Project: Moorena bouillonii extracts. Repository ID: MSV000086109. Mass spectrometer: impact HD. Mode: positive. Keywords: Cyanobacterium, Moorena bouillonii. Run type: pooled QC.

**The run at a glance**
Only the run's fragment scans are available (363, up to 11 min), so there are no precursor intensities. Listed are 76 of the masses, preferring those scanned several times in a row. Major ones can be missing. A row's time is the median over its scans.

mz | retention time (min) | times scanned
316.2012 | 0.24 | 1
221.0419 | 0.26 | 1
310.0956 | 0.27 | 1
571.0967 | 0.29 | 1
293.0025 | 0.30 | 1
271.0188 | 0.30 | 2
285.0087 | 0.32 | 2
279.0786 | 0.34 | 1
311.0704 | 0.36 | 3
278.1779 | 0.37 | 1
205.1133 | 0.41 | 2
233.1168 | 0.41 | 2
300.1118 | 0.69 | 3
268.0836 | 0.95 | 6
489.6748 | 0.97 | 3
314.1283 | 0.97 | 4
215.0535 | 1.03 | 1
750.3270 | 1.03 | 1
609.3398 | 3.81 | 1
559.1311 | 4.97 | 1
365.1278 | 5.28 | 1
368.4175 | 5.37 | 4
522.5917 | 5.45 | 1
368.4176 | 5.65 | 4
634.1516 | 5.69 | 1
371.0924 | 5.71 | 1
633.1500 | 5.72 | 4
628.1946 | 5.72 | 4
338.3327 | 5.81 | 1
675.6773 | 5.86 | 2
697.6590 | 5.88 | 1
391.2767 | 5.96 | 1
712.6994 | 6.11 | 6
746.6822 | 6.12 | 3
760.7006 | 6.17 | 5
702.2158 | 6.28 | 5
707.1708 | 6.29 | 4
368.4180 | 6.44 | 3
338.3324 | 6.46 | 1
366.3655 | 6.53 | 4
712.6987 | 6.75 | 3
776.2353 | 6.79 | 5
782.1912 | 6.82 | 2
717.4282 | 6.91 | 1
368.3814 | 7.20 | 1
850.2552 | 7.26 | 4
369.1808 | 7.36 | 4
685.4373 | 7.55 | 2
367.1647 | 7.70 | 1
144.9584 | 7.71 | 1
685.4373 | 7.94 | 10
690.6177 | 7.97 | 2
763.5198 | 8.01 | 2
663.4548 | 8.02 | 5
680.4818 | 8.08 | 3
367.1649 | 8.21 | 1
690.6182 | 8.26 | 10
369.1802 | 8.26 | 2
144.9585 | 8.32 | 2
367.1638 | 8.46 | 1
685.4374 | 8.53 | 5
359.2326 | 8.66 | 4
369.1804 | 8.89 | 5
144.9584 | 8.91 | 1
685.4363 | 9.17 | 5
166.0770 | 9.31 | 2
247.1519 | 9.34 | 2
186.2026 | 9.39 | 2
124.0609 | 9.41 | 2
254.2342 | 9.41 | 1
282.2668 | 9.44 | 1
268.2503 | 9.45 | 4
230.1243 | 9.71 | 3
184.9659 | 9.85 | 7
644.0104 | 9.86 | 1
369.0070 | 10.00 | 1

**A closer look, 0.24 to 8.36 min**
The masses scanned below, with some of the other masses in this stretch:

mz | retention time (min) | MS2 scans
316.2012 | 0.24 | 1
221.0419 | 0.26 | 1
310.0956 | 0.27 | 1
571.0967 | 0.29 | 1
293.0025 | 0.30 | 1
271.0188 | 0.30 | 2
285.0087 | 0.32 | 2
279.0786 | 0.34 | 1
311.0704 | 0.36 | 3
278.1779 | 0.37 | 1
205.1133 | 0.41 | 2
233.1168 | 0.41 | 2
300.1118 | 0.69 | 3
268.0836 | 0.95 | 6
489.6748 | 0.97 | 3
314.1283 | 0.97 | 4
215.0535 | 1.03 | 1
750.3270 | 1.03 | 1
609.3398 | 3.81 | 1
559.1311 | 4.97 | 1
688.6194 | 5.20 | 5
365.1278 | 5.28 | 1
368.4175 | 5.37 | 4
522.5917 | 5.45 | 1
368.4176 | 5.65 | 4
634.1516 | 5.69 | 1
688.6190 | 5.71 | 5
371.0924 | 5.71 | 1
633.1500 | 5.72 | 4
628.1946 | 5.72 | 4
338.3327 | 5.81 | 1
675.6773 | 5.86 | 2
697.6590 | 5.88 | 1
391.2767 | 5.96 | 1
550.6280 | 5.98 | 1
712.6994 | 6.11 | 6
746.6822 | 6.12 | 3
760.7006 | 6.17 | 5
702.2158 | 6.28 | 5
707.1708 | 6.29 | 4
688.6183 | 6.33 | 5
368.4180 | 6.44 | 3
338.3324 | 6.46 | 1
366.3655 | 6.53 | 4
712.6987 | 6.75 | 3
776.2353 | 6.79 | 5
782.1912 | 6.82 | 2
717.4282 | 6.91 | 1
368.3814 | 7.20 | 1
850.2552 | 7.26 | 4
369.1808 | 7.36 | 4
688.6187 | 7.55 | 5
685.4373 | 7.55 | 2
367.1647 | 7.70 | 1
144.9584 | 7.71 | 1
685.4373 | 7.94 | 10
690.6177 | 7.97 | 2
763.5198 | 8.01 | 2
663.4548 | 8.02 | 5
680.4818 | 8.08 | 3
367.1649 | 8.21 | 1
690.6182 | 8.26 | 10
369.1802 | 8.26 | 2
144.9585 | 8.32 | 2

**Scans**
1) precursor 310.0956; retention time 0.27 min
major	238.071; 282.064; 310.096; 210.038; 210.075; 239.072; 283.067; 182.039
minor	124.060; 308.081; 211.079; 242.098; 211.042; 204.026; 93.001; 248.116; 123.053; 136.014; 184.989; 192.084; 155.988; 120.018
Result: Formula candidates: C11H20NO7S+, score 0.10. Losses from the precursor: C2H4 to 282.064.

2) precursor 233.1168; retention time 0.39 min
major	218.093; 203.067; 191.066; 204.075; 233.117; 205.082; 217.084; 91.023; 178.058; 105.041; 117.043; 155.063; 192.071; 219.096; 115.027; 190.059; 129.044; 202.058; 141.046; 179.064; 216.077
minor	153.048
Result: Best ion formula, uncertain: C14H17O3+. The call may need more than this one scan. Some main peaks are unassigned, so the spectrum may be mixed.

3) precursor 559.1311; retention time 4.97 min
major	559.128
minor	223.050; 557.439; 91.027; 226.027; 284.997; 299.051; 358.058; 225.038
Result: Best ion formula, uncertain: C26H25ClN6NaO3S+. A better scan would help confirm this. Confidence 0.73.
Structure candidates for C26H25ClN6O3S [M+Na]+, most likely first:
  N#CCCN(C1CCCC1)S(=O)(=O)c1ccc(Nc2ncc3c(n2)-c2ccc(Cl)cc2NC(=O)C3)cc1 (0.08)
  [C-]#[N+]CCN(C1CCCC1)S(=O)(=O)c1ccc(Nc2ncc3c(n2)-c2ccc(Cl)cc2NC(=O)C3)cc1 (0.03)
  none of these (0.89)
Peaks:
  91.027: C3H4N2Na+
  559.128: C26H25ClN6NaO3S+ (precursor)

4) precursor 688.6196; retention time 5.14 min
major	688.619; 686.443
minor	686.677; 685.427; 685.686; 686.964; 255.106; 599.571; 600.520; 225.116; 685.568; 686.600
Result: Reads as inorganic or metal-containing ion. A better scan would help confirm this. Confidence 0.77.

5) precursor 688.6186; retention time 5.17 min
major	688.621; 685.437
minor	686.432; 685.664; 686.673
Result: Reads as inorganic or metal-containing ion. A better scan would help confirm this. Confidence 0.78.

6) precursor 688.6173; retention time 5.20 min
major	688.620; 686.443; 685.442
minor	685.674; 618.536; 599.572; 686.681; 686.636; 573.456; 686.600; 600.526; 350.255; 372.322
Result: Reads as inorganic or metal-containing ion. A better scan would help confirm this. Confidence 0.67.

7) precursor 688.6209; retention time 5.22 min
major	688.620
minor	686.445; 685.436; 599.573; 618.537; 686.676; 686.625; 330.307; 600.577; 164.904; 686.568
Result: Reads as inorganic or metal-containing ion. Confidence 0.65.

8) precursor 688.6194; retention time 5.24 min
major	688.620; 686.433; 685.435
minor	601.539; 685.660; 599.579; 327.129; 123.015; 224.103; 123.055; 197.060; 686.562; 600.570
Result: Reads as inorganic or metal-containing ion. A better scan would help confirm this. Confidence 0.78.

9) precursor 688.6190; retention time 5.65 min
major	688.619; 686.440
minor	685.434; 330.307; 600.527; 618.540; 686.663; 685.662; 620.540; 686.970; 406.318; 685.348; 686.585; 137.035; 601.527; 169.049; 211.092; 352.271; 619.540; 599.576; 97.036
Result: Reads as inorganic or metal-containing ion. A better scan would help confirm this. Confidence 0.78.

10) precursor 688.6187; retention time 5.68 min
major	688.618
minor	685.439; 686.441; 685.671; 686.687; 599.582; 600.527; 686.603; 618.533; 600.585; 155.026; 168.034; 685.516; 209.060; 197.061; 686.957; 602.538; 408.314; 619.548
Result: Reads as inorganic or metal-containing ion. A better scan would help confirm this. Confidence 0.78.

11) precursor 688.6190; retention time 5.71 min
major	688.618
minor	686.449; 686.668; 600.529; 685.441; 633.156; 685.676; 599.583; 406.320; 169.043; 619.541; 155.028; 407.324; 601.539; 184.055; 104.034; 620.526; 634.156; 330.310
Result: Reads as inorganic or metal-containing ion. A better scan would help confirm this. Confidence 0.78.

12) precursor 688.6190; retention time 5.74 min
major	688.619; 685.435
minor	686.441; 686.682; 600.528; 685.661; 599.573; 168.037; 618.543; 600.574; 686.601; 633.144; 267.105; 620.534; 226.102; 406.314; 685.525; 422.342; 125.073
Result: Reads as inorganic or metal-containing ion. A better scan would help confirm this. Confidence 0.78.

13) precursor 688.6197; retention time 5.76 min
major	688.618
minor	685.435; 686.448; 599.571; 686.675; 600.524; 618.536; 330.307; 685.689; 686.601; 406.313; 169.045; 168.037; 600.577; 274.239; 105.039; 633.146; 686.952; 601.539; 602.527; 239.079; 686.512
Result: Reads as inorganic or metal-containing ion. A better scan would help confirm this. Confidence 0.78.

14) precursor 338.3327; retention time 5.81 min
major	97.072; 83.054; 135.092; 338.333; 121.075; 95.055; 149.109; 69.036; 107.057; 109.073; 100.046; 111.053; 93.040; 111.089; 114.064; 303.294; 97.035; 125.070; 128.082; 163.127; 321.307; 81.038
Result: Losses from the precursor: NH3 to 321.307, H2O + NH3 to 303.294. By mass alone: 135.092 C8H11N2+, 128.082 C5H10N3O+.

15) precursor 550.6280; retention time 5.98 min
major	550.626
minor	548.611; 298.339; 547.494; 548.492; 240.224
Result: Best ion formula, uncertain: C38H80N+.

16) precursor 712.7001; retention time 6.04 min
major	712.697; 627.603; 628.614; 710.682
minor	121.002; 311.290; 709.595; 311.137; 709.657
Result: Best ion formula, uncertain: C48H90NO2+. A better scan would help confirm this.

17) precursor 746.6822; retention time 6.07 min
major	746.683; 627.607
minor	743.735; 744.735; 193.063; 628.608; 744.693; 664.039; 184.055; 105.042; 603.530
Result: Best ion formula, uncertain: C51H88NO2+. A better scan would help confirm this.

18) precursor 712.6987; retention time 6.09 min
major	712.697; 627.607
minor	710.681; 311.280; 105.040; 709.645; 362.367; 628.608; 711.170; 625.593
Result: Best ion formula, uncertain: C48H90NO2+. A better scan would help confirm this.

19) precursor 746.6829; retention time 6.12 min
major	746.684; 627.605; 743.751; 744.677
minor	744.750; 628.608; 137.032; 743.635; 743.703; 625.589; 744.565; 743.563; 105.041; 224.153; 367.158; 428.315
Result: Best ion formula, uncertain: C51H88NO2+.

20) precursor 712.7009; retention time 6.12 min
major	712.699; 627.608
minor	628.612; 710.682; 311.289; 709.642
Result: Best ion formula, uncertain: C48H90NO2+. A better scan would help confirm this. Confidence 0.67.
Peaks:
  627.608: C43H79O2+ (C5H11N lost)
  712.699: C48H90NO2+ (precursor)

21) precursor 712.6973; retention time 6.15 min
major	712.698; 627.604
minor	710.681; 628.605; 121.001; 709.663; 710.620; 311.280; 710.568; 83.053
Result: Best ion formula, uncertain: C48H90NO2+. A better scan would help confirm this.

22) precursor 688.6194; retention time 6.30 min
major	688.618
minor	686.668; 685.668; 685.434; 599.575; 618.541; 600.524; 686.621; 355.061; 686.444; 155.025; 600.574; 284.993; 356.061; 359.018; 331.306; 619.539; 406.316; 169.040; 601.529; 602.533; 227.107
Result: Reads as inorganic or metal-containing ion. A better scan would help confirm this. Confidence 0.77.

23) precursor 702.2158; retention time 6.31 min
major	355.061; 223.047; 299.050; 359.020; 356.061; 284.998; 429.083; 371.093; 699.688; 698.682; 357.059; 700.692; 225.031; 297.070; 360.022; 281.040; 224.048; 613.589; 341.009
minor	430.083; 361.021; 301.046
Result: Not annotated.

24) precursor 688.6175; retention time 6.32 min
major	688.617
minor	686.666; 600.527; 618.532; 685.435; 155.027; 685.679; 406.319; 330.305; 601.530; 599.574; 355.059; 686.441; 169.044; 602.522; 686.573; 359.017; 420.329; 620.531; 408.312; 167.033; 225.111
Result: Reads as inorganic or metal-containing ion. A better scan would help confirm this. Confidence 0.73.

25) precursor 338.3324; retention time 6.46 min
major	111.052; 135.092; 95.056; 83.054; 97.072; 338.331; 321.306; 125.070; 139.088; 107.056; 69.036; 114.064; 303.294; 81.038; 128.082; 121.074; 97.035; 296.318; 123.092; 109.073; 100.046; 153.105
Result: Losses from the precursor: NH3 to 321.306, H2O + NH3 to 303.294. By mass alone: 135.092 C8H11N2+, 128.082 C5H10N3O+, 123.092 C7H11N2+.

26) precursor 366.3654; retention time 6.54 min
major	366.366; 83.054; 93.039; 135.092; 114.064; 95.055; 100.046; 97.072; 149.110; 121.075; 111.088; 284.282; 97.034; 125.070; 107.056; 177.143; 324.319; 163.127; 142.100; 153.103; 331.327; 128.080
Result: Losses from the precursor: H2O + NH3 to 331.327, C3H6 to 324.319. By mass alone: 135.092 C8H11N2+.

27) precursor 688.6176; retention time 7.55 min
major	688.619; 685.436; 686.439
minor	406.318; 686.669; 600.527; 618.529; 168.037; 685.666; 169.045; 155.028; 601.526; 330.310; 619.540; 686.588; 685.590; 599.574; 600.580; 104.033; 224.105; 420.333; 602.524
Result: Reads as inorganic or metal-containing ion. A better scan would help confirm this. Confidence 0.65.

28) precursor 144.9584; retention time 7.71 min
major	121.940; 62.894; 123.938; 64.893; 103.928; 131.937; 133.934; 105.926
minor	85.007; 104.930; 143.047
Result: Reads as inorganic or metal-containing ion. Confidence 0.80.

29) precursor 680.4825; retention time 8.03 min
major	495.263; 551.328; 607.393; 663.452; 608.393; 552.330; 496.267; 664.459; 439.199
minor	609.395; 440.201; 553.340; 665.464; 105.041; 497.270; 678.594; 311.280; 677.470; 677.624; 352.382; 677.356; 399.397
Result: Best ion formula, uncertain: C42H67NO4P+. Confidence 0.86.
Peaks:
  551.328: C34H48O4P+
  607.393: C38H56O4P+ (C4H11N lost)
  663.452: C42H64O4P+ (NH3 lost)
  664.459: C42H65O4P+•

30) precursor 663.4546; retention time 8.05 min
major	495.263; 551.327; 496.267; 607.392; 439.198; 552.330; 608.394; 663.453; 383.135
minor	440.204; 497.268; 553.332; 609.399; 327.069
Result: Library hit: Tris(2,4-di-tert-butylphenyl)phosphate; C42H63O4P; [M+H]+; CC(C)(C)c1ccc(OP(=O)(Oc2ccc(C(C)(C)C)cc2C(C)(C)C)Oc2ccc(C(C)(C)C)cc2C(C)(C)C)c(C(C)(C)C)c1. Isomers are not excluded.
Peaks:
  551.327: C34H48O4P+
  607.392: C38H56O4P+ (C4H8 lost)
  663.453: C42H64O4P+ (precursor)

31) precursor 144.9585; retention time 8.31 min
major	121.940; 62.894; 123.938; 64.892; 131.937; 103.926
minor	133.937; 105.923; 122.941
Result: Reads as inorganic or metal-containing ion. Confidence 0.80.

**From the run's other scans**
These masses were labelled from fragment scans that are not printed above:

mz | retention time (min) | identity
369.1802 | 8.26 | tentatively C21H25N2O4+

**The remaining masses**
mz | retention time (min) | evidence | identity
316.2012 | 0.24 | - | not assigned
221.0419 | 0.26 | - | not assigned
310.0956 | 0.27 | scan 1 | not assigned
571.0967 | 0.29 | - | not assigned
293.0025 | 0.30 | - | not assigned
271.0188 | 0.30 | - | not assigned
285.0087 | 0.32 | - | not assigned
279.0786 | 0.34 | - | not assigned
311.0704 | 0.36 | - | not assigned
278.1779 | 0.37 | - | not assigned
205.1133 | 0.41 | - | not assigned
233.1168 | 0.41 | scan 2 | tentatively C14H17O3+ (the spectrum may be mixed)
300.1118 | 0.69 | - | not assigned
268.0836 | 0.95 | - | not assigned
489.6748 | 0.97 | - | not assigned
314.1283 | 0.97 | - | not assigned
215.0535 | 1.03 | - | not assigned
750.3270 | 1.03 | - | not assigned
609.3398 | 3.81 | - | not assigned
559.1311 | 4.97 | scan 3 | tentatively C26H25ClN6NaO3S+
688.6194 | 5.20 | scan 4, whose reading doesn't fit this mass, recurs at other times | not assigned (perhaps background, or a peak's tail)
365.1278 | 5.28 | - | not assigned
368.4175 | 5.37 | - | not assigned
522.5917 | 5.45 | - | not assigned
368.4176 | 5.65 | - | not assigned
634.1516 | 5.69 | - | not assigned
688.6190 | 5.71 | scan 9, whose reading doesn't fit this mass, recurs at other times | not assigned (perhaps background, or a peak's tail)
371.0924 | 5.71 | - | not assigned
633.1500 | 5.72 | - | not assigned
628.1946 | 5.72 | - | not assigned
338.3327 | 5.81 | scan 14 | not assigned
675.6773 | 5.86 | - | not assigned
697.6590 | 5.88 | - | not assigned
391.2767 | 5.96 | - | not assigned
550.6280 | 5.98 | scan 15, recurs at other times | tentatively C38H80N+ (perhaps background, or a peak's tail)
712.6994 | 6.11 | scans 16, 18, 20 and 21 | tentatively C48H90NO2+
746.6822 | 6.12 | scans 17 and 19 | tentatively C51H88NO2+
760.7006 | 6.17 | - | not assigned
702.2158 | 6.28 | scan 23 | not assigned
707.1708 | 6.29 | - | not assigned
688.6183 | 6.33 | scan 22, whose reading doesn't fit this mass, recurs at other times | not assigned (perhaps background, or a peak's tail)
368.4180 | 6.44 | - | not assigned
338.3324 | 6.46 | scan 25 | not assigned
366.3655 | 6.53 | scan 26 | not assigned
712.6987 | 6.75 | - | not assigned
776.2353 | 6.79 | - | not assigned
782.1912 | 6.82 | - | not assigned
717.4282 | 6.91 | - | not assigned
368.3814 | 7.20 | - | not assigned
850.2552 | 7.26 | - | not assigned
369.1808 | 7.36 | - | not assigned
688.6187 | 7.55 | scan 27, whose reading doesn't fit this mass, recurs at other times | not assigned (perhaps background, or a peak's tail)
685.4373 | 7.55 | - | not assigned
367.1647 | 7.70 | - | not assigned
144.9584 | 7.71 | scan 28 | probably an inorganic or metal-containing ion
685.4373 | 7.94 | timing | probably [M+Na]+ of the molecule that gives 663.4548 (putatively Tris(2,4-di-tert-butylphenyl)phosphate), usually a lab contaminant
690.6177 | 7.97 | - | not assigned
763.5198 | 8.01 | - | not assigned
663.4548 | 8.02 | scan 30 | putatively Tris(2,4-di-tert-butylphenyl)phosphate, C42H63O4P [M+H]+, usually a lab contaminant
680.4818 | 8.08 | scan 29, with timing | probably [M+NH4]+ of the molecule that gives 663.4548 (putatively Tris(2,4-di-tert-butylphenyl)phosphate), usually a lab contaminant
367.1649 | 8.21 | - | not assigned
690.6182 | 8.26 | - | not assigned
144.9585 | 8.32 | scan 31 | probably an inorganic or metal-containing ion

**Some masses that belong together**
- At 8.02 min, 3 masses probably come from one molecule, putatively Tris(2,4-di-tert-butylphenyl)phosphate (C42H63O4P), usually a lab contaminant: 663.4548 [M+H]+, 685.4373 [M+Na]+ and 680.4818 [M+NH4]+.